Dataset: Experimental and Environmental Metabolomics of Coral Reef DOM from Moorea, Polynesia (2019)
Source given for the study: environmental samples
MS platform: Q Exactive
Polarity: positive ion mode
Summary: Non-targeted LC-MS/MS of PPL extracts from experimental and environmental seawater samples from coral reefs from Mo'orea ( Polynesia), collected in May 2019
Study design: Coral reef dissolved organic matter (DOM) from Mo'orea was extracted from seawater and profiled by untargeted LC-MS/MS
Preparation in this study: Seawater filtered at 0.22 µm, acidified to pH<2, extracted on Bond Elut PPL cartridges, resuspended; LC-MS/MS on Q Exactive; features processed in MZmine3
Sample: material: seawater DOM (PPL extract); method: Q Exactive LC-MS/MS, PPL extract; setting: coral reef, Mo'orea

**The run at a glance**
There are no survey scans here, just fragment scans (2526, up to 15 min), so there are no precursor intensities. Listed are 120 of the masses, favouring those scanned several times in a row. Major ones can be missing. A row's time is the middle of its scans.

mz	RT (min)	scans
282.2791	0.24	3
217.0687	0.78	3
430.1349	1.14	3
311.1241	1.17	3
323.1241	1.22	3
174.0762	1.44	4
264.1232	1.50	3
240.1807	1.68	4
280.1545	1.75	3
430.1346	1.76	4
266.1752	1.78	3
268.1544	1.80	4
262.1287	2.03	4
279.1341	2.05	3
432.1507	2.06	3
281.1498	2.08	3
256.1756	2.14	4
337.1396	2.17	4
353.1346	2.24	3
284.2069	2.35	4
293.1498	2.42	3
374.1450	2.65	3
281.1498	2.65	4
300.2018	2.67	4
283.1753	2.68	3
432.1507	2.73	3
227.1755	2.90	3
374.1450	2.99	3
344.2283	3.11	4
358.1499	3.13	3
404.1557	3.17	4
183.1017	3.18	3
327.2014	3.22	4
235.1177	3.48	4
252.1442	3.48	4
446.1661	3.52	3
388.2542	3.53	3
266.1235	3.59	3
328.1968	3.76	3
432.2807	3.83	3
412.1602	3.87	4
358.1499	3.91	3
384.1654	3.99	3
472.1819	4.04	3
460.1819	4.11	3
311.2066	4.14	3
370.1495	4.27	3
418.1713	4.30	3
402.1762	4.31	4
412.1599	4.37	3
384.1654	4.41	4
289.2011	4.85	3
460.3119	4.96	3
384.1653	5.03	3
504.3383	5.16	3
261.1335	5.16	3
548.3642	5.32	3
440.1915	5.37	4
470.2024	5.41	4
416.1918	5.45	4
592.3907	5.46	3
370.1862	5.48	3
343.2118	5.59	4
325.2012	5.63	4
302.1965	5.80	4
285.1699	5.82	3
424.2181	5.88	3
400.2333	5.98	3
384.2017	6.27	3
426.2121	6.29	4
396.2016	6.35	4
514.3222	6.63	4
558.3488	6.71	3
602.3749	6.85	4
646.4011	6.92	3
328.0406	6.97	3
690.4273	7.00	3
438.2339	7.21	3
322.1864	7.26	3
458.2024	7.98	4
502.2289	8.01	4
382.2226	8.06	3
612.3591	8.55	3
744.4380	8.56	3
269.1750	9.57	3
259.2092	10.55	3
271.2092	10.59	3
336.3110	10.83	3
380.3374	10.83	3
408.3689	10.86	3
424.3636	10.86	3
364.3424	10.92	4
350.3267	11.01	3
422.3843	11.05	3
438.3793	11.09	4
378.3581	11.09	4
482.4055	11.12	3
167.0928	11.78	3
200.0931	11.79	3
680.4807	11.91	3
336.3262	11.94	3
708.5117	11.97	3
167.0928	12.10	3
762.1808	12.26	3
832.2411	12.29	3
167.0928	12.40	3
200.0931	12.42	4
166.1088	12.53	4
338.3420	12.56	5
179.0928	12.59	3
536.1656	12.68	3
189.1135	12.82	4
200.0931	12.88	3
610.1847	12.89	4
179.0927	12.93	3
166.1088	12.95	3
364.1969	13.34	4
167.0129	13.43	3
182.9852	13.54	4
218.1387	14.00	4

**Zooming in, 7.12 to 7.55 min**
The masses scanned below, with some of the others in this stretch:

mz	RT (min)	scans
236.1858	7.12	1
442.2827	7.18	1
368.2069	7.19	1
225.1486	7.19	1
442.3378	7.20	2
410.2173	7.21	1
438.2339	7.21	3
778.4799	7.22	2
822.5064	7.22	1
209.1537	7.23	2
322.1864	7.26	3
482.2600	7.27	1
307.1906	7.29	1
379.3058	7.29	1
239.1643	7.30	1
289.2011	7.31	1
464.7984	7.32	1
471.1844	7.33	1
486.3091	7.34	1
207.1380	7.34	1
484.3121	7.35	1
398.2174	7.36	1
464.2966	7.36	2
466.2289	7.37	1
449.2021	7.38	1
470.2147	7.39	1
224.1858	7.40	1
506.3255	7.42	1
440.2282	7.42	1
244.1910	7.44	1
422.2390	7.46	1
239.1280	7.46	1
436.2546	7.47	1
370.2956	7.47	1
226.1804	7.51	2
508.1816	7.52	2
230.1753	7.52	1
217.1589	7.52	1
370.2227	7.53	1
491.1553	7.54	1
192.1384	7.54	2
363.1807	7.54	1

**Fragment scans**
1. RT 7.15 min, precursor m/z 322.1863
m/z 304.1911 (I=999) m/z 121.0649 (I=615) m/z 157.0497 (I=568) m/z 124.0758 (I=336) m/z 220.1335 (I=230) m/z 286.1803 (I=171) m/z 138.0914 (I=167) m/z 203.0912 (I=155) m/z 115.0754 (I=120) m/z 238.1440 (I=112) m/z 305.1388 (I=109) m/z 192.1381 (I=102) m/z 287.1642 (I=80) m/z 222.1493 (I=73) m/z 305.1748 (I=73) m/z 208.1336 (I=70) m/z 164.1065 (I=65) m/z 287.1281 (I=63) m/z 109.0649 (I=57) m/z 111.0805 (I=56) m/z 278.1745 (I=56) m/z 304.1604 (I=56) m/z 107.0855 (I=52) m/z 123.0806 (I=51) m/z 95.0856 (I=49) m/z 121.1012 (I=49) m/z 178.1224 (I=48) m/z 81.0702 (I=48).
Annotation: Ion formula C14H28NO7+; adduct and structure open. A better scan would help confirm this.
Assigned peaks: 81.0702 C6H9+; 95.0856 C7H11+; 107.0855 C8H11+; 109.0649 C7H9O+; 111.0805 C7H11O+; 115.0754 C6H11O2+; 121.0649 C8H9O+; 121.1012 C9H13+; 123.0806 C8H11O+; 157.0497 C7H9O4+; 164.1065 C10H14NO+; 178.1224 C11H16NO+; 192.1381 C12H18NO+; 203.0912 C9H15O5+; 208.1336 C12H18NO2+; 220.1335 C13H18NO2+; 222.1493 C13H20NO2+; 238.1440 C13H20NO3+

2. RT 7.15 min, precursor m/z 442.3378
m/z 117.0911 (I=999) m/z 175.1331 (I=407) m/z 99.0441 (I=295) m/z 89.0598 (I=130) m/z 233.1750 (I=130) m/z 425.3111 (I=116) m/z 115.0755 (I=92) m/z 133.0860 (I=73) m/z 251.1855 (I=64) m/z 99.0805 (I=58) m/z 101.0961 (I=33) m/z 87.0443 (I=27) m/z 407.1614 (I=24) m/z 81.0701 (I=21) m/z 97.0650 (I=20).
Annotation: [M+NH4]+ of C21H44O8, probably PPG (7), CC(O)COC(C)COC(C)COC(C)COC(C)COC(C)COC(C)CO. Likely class: Organooxygen compounds.
Assigned peaks: 89.0598 C4H9O2+ (piece *COC(C)CO); 99.0441 C5H7O2+; 99.0805 C6H11O+; 115.0755 C6H11O2+; 117.0911 C6H13O2+; 133.0860 C6H13O3+; 175.1331 C9H19O3+; 233.1750 C12H25O4+; 251.1855 C12H27O5+; 425.3111 C21H45O8+
Chance of each structure for C21H44O8 [M+NH4]+: PPG (7), CC(O)COC(C)COC(C)COC(C)COC(C)COC(C)COC(C)CO (73%); CC(O)COCC(C)OCC(C)OCC(C)OCC(C)OCC(C)OCC(C)O (4%); other (23%)

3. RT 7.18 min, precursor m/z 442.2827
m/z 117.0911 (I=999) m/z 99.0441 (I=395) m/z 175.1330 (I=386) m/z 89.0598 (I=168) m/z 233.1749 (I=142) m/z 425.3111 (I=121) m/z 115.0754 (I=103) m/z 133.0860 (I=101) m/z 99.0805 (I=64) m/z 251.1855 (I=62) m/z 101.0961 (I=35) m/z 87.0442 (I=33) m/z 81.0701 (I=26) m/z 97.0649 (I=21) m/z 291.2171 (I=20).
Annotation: Fragments with one fitting formula: 133.0860 C6H13O3+, 117.0911 C6H13O2+, 115.0754 C6H11O2+, 99.0805 C6H11O+, 99.0441 C5H7O2+, 89.0598 C4H9O2+.

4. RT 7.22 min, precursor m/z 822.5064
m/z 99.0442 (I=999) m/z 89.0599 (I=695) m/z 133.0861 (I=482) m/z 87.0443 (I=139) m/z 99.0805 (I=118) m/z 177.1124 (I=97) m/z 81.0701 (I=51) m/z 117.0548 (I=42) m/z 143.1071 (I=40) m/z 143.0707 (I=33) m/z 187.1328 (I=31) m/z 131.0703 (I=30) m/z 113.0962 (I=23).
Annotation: Ion C37H76NO18+, likely [M+NH4]+ of C37H72O18; structure open.
Assigned peaks: 81.0701 C6H9+; 87.0443 C4H7O2+; 89.0599 C4H9O2+; 99.0442 C5H7O2+; 99.0805 C6H11O+; 117.0548 C5H9O3+; 133.0861 C6H13O3+; 177.1124 C8H17O4+

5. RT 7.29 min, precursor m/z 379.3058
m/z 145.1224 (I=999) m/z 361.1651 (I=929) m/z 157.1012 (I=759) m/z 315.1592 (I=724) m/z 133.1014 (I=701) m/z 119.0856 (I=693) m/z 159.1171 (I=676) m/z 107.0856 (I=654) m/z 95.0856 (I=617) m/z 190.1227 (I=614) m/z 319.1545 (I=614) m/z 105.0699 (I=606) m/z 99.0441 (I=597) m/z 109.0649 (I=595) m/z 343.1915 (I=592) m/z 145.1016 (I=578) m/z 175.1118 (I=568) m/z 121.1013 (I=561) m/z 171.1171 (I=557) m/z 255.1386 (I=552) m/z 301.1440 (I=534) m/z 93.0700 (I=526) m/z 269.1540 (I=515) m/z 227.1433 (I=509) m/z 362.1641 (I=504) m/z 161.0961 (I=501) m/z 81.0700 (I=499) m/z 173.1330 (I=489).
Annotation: Ion formula probably C20H43O6+. The call may need more than this one scan.
Assigned peaks: 81.0700 C6H9+; 93.0700 C7H9+; 95.0856 C7H11+; 99.0441 C5H7O2+; 105.0699 C8H9+; 107.0856 C8H11+; 109.0649 C7H9O+; 119.0856 C9H11+; 121.1013 C9H13+; 133.1014 C10H13+; 145.1016 C11H13+; 145.1224 C8H17O2+; 157.1012 C12H13+; 159.1171 C12H15+; 161.0961 C11H13O+; 171.1171 C13H15+; 173.1330 C13H17+; 175.1118 C12H15O+

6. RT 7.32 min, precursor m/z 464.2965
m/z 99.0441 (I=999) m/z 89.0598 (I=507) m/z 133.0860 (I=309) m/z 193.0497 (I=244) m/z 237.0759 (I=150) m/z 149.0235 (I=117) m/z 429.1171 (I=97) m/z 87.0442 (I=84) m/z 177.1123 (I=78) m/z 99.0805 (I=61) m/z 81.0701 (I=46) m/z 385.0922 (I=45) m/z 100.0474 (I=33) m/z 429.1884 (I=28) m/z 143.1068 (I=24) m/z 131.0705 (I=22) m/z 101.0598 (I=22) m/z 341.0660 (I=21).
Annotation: Ranked ion formulas (unconfirmed): C21H42N3O8+, score 0.19. Fragments with one fitting formula: 133.0860 C6H13O3+, 99.0805 C6H11O+, 99.0441 C5H7O2+, 89.0598 C4H9O2+, 87.0442 C4H7O2+.

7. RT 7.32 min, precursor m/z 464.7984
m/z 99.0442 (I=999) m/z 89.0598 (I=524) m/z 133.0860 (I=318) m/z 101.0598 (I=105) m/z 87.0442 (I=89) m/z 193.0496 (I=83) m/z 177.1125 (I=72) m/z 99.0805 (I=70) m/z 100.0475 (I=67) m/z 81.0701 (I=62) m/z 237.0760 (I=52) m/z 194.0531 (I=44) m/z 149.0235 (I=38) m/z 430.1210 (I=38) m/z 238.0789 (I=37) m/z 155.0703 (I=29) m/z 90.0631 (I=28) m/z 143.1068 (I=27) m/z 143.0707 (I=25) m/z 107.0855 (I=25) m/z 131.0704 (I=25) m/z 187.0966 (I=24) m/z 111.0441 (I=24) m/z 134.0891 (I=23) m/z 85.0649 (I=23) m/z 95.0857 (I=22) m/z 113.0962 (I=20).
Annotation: Fragments with one fitting formula: 133.0860 C6H13O3+, 101.0598 C5H9O2+, 99.0805 C6H11O+, 99.0442 C5H7O2+, 89.0598 C4H9O2+, 87.0442 C4H7O2+, 81.0701 C6H9+.

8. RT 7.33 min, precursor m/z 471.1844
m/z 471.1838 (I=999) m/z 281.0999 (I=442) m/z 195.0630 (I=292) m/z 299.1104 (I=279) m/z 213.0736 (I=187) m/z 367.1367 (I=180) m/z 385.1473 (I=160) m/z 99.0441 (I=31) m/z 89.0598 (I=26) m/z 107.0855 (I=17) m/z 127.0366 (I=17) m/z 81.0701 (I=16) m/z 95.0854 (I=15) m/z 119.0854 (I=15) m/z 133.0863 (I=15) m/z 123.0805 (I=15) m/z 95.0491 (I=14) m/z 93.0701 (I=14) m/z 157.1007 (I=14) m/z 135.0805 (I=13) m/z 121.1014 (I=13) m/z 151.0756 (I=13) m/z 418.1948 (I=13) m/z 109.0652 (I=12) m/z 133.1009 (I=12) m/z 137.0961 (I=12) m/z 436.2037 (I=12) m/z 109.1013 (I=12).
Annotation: [M+Na]+ of C20H32O11, probably CC(O)CC(=O)OC(C)CC(=O)OC(C)CC(=O)OC(C)CC(=O)OC(C)CC(=O)O. Likely class: Carboxylic acids and derivatives.
Assigned peaks: 89.0598 C4H9O2+; 99.0441 C5H7O2+; 195.0630 C8H12NaO4+; 213.0736 C8H14NaO5+; 281.0999 C12H18NaO6+; 299.1104 C12H20NaO7+; 367.1367 C16H24NaO8+; 385.1473 C16H26NaO9+; 471.1838 C20H32NaO11+ precursor
Chance of each structure for C20H32O11 [M+Na]+: CC(O)CC(=O)OC(C)CC(=O)OC(C)CC(=O)OC(C)CC(=O)OC(C)CC(=O)O (76%); other (24%)

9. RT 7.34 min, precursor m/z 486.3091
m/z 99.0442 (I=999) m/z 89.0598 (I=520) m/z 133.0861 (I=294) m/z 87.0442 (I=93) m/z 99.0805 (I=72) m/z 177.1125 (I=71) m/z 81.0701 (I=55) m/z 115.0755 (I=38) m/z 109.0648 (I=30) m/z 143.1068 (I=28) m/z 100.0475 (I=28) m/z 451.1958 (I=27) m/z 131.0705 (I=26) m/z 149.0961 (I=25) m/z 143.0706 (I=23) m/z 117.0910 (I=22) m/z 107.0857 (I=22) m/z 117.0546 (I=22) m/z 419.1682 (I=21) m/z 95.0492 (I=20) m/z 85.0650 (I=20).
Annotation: Ion formula probably C22H46NO10+. The selected precursor is its M+2 isotope peak.

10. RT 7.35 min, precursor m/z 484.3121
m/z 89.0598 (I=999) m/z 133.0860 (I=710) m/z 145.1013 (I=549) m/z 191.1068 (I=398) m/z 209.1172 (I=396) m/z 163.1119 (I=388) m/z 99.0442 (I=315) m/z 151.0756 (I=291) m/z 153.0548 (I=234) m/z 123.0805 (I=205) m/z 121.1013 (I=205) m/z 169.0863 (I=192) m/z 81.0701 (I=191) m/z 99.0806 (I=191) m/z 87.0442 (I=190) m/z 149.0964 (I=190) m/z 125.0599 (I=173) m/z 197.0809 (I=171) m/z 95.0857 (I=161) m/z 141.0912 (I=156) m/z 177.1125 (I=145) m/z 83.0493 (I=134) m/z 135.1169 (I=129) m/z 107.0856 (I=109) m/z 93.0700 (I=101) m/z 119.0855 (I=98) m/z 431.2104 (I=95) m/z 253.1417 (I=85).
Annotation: Ion C22H46NO10+, likely [M+NH4]+ of C22H42O10; structure open.
Assigned peaks: 81.0701 C6H9+; 83.0493 C5H7O+; 87.0442 C4H7O2+; 89.0598 C4H9O2+; 93.0700 C7H9+; 95.0857 C7H11+; 99.0442 C5H7O2+; 99.0806 C6H11O+; 107.0856 C8H11+; 119.0855 C9H11+; 121.1013 C9H13+; 123.0805 C8H11O+; 125.0599 C7H9O2+; 133.0860 C6H13O3+; 135.1169 C10H15+; 141.0912 C8H13O2+; 145.1013 C11H13+; 149.0964 C10H13O+; 151.0756 C9H11O2+; 153.0548 C8H9O3+; 163.1119 C11H15O+; 169.0863 C9H13O3+; 177.1125 C8H17O4+; 191.1068 C12H15O2+; 197.0809 C10H13O4+; 209.1172 C12H17O3+

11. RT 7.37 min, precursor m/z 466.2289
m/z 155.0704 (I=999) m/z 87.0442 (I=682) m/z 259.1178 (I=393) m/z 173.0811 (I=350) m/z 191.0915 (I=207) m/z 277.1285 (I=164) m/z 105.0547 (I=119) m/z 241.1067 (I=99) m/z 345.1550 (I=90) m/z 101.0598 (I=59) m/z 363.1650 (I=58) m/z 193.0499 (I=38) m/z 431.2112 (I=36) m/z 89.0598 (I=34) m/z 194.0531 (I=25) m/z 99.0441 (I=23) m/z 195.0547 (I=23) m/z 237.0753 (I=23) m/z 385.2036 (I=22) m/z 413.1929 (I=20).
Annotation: Comes out with scan 8, and together they fit one molecule, C20H32O11, as [M+Na]+ there and [M+NH4]+ here. [M+NH4]+ of C20H32O11, probably CC(O)CC(=O)OC(C)CC(=O)OC(C)CC(=O)OC(C)CC(=O)OC(C)CC(=O)O. Likely class: Carboxylic acids and derivatives.
Assigned peaks: 87.0442 C4H7O2+; 101.0598 C5H9O2+; 105.0547 C4H9O3+; 155.0704 C8H11O3+; 173.0811 C8H13O4+; 191.0915 C8H15O5+; 241.1067 C12H17O5+; 259.1178 C12H19O6+; 277.1285 C12H21O7+; 345.1550 C16H25O8+; 363.1650 C16H27O9+
Chance of each structure for C20H32O11 [M+NH4]+: CC(O)CC(=O)OC(C)CC(=O)OC(C)CC(=O)OC(C)CC(=O)OC(C)CC(=O)O (73%); other (27%)

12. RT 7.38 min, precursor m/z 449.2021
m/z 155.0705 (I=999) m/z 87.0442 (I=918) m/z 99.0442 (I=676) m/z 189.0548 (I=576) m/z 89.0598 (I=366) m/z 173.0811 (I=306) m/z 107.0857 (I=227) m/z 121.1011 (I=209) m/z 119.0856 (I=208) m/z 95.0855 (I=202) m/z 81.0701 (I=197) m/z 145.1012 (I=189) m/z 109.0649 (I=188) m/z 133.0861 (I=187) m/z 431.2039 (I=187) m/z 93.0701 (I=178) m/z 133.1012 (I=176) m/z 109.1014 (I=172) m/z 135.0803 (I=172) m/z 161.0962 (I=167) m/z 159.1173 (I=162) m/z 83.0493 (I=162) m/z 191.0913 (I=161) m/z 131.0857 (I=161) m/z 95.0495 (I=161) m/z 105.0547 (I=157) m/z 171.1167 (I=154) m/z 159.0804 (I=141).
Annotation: Elutes with scan 8, and the two masses fit one molecule, C20H32O11, as [M+Na]+ there and [M+H]+ here. Tentatively CC(O)CC(=O)OC(C)CC(=O)OC(C)CC(=O)OC(C)CC(=O)OC(C)CC(=O)O or a related isomer (C20H32O11, [M+H]+). Likely class: Carboxylic acids and derivatives.
Assigned peaks: 81.0701 C6H9+; 83.0493 C5H7O+; 87.0442 C4H7O2+; 89.0598 C4H9O2+; 93.0701 C7H9+; 95.0495 C6H7O+; 95.0855 C7H11+; 99.0442 C5H7O2+; 105.0547 C4H9O3+; 107.0857 C8H11+; 109.0649 C7H9O+; 109.1014 C8H13+; 119.0856 C9H11+; 121.1011 C9H13+; 131.0857 C10H11+; 133.0861 C6H13O3+; 133.1012 C10H13+; 135.0803 C9H11O+; 145.1012 C11H13+; 155.0705 C8H11O3+; 159.0804 C11H11O+; 159.1173 C12H15+; 161.0962 C11H13O+; 171.1167 C13H15+; 173.0811 C8H13O4+; 189.0548 C11H9O3+; 191.0913 C8H15O5+
Chance of each structure: CC(O)CC(=O)OC(C)CC(=O)OC(C)CC(=O)OC(C)CC(=O)OC(C)CC(=O)O as [M+H]+ (27%); CC(O)CC(=O)OCC(OC(=O)CC(C)O)C(COC(=O)CC(C)O)OC(=O)CC(C)O as [M+H-H2O]+ (4%); other (69%)

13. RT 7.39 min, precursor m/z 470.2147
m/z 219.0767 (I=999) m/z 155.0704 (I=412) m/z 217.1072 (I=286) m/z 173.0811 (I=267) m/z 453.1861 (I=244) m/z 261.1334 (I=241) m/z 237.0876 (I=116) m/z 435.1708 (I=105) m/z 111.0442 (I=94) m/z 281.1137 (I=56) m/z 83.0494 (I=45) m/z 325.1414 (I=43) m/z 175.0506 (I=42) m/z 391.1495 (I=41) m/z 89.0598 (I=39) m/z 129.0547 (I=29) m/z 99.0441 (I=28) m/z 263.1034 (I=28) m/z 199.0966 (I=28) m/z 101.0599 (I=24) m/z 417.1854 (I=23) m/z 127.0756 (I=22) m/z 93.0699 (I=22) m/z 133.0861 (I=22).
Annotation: Ranked ion formulas (unconfirmed): C21H32N3O9+, score 0.34. Fragments with one fitting formula: 173.0811 C8H13O4+, 155.0704 C8H11O3+, 111.0442 C6H7O2+.

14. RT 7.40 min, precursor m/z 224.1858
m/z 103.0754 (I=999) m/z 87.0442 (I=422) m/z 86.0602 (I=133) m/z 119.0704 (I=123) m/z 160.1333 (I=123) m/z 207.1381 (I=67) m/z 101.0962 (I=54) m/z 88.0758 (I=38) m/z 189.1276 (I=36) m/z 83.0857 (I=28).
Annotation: Ion C10H26NO4+, likely [M+NH4]+ of C10H22O4; structure open.
Assigned peaks: 87.0442 C4H7O2+; 101.0962 C6H13O+; 103.0754 C5H11O2+; 119.0704 C5H11O3+; 160.1333 C8H18NO2+
Chance of each structure for C10H22O4 [M+NH4]+: 1-[2-(2,2-dimethoxyethoxy)ethoxy]butane, CCCCOCCOCC(OC)OC (19%); other (81%)

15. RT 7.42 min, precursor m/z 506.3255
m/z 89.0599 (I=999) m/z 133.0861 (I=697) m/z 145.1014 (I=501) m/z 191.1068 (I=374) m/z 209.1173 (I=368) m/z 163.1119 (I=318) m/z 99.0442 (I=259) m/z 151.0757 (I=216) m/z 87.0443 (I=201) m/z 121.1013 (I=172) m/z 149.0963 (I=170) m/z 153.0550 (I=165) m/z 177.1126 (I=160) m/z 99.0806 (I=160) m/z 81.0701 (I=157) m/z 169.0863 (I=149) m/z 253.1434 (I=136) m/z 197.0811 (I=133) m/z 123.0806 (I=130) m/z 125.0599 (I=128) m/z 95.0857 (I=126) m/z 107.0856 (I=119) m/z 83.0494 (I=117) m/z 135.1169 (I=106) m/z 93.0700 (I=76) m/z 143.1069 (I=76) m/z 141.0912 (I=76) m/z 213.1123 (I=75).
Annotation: Ranked ion formulas (unconfirmed): C25H49NO7P+, score 0.08. Fragments with one fitting formula: 169.0863 C9H13O3+, 163.1119 C11H15O+, 153.0550 C8H9O3+, 151.0757 C9H11O2+, 149.0963 C10H13O+, 145.1014 C11H13+, 143.1069 C8H15O2+, 141.0912 C8H13O2+, 135.1169 C10H15+, 133.0861 C6H13O3+, 125.0599 C7H9O2+, 123.0806 C8H11O+, 121.1013 C9H13+, 107.0856 C8H11+, 99.0806 C6H11O+, 99.0442 C5H7O2+, 95.0857 C7H11+, 93.0700 C7H9+, 89.0599 C4H9O2+, 87.0443 C4H7O2+, 83.0494 C5H7O+, 81.0701 C6H9+.

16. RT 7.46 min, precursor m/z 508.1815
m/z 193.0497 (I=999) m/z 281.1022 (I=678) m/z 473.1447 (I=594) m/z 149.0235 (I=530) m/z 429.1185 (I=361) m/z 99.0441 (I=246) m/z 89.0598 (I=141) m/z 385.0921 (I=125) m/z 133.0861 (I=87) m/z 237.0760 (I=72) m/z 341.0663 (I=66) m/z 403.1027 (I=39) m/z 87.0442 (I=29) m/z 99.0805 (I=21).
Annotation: Tentatively O=C(OCCO)c1ccc(C(=O)OCCOC(=O)c2ccc(C(=O)OCCOCCO)cc2)cc1 or a related isomer (C24H26O11, [M+NH4]+).
Assigned peaks: 89.0598 C4H9O2+; 99.0441 C5H7O2+; 133.0861 C6H13O3+; 149.0235 C8H5O3+; 193.0497 C10H9O4+; 237.0760 C12H13O5+; 281.1022 C14H17O6+; 429.1185 C22H21O9+; 473.1447 C24H25O10+
Chance of each structure for C24H26O11 [M+NH4]+: O=C(OCCO)c1ccc(C(=O)OCCOC(=O)c2ccc(C(=O)OCCOCCO)cc2)cc1 (14%); other (86%)

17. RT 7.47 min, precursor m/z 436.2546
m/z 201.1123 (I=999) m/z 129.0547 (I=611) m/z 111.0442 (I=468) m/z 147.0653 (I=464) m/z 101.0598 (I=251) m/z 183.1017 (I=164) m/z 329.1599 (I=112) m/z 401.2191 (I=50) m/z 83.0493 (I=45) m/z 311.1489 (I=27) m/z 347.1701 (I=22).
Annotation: [M+NH4]+ of C20H34O9; best candidate, uncertain: (AA-BD)2 linear, O=C(O)CCCCC(=O)OCCCCOC(=O)CCCCC(=O)OCCCCO. Likely class: Hydroxy acids and derivatives.
Assigned peaks: 83.0493 C5H7O+; 101.0598 C5H9O2+; 111.0442 C6H7O2+; 129.0547 C6H9O3+; 147.0653 C6H11O4+; 183.1017 C10H15O3+; 201.1123 C10H17O4+
Chance of each structure for C20H34O9 [M+NH4]+: (AA-BD)2 linear, O=C(O)CCCCC(=O)OCCCCOC(=O)CCCCC(=O)OCCCCO (63%); other (37%)

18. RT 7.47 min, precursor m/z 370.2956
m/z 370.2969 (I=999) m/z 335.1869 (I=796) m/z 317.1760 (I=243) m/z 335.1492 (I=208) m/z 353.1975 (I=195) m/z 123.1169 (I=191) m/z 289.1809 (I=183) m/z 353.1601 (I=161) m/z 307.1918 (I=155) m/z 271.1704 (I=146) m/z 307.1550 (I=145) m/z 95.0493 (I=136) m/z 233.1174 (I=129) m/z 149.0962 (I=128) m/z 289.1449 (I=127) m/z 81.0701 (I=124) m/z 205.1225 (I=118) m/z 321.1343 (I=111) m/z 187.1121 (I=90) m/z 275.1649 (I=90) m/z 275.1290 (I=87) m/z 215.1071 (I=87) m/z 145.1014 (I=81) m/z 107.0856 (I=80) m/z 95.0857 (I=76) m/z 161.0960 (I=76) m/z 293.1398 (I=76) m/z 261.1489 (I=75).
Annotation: Ion formula probably C21H40NO4+. Some main peaks are unassigned, so the spectrum may be mixed.

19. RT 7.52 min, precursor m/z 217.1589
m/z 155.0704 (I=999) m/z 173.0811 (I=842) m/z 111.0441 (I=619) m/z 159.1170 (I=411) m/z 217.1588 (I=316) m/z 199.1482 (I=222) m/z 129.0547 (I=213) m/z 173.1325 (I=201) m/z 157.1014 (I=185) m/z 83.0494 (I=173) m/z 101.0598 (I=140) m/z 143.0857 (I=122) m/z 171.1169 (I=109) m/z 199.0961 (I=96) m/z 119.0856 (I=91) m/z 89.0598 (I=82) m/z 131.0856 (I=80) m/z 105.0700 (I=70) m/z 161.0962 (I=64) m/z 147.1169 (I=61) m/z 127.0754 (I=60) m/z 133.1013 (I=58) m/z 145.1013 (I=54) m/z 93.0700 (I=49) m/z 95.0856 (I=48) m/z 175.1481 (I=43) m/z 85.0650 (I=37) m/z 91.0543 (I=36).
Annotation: Ion formula C15H21O+; adduct and structure open. Some main peaks are unassigned, so the spectrum may be mixed.

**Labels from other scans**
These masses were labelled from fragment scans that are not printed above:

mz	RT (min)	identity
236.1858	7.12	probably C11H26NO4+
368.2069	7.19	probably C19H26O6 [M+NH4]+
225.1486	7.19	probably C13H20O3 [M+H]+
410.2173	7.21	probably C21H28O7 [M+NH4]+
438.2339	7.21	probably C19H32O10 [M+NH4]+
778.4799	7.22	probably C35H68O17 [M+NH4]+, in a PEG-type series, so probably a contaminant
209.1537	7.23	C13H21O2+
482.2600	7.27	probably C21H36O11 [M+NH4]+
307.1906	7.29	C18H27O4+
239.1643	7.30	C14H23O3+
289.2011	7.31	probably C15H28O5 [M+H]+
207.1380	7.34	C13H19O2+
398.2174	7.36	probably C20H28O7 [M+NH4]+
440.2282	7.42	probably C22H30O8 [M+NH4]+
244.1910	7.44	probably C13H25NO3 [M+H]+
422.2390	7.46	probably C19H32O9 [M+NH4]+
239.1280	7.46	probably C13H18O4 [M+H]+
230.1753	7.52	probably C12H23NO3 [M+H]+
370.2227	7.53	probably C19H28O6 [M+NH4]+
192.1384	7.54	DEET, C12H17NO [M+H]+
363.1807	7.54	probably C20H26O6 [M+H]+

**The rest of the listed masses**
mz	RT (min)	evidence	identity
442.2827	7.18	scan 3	unknown
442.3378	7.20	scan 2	likely PPG (7), C21H44O8 [M+NH4]+, usually a lab contaminant
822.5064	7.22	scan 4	probably C37H72O18 [M+NH4]+, in a PEG-type series, so probably a contaminant
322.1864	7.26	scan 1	probably C14H28NO7+
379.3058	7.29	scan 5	tentatively C20H43O6+
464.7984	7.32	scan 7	unknown
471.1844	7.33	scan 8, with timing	probably [M+Na]+ of the molecule that gives 466.2289 (C20H32O11)
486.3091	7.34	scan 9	perhaps an isotope peak of C22H46NO10+
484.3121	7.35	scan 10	probably C22H42O10 [M+NH4]+
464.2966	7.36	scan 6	unknown
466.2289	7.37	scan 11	likely CC(O)CC(=O)OC(C)CC(=O)OC(C)CC(=O)OC(C)CC(=O)OC(C)CC(=O)O, C20H32O11 [M+NH4]+
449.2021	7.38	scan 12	tentatively CC(O)CC(=O)OC(C)CC(=O)OC(C)CC(=O)OC(C)CC(=O)OC(C)CC(=O)O or an isomer, C20H32O11 [M+H]+
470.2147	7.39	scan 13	unknown
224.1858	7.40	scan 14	probably C10H22O4 [M+NH4]+
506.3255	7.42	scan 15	unknown
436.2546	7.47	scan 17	tentatively (AA-BD)2 linear, C20H34O9 [M+NH4]+, usually a lab contaminant
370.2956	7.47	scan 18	tentatively C21H40NO4+ (the spectrum may be mixed)
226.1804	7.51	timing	probably [M+H-H2O]+ of the molecule that gives 244.1910 (C13H25NO3)
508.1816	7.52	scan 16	tentatively O=C(OCCO)c1ccc(C(=O)OCCOC(=O)c2ccc(C(=O)OCCOCCO)cc2)cc1 or an isomer, C24H26O11 [M+NH4]+, usually a lab contaminant
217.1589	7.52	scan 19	probably C15H21O+ (the spectrum may be mixed)
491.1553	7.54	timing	probably [M+H]+ of the molecule that gives 508.1816 (C24H26O11), usually a lab contaminant

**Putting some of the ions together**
- At 7.37 min, 2 masses probably come from one molecule, likely CC(O)CC(=O)OC(C)CC(=O)OC(C)CC(=O)OC(C)CC(=O)OC(C)CC(=O)O (C20H32O11): 466.2289 [M+NH4]+ and 471.1844 [M+Na]+.
- At 7.44 min, 2 masses probably come from one molecule, C13H25NO3: 244.1910 [M+H]+ and 226.1804 [M+H-H2O]+.
- At 7.52 min, 2 masses probably come from one molecule, tentatively O=C(OCCO)c1ccc(C(=O)OCCOC(=O)c2ccc(C(=O)OCCOCCO)cc2)cc1 or an isomer (C24H26O11), usually a lab contaminant: 508.1816 [M+NH4]+ and 491.1553 [M+H]+.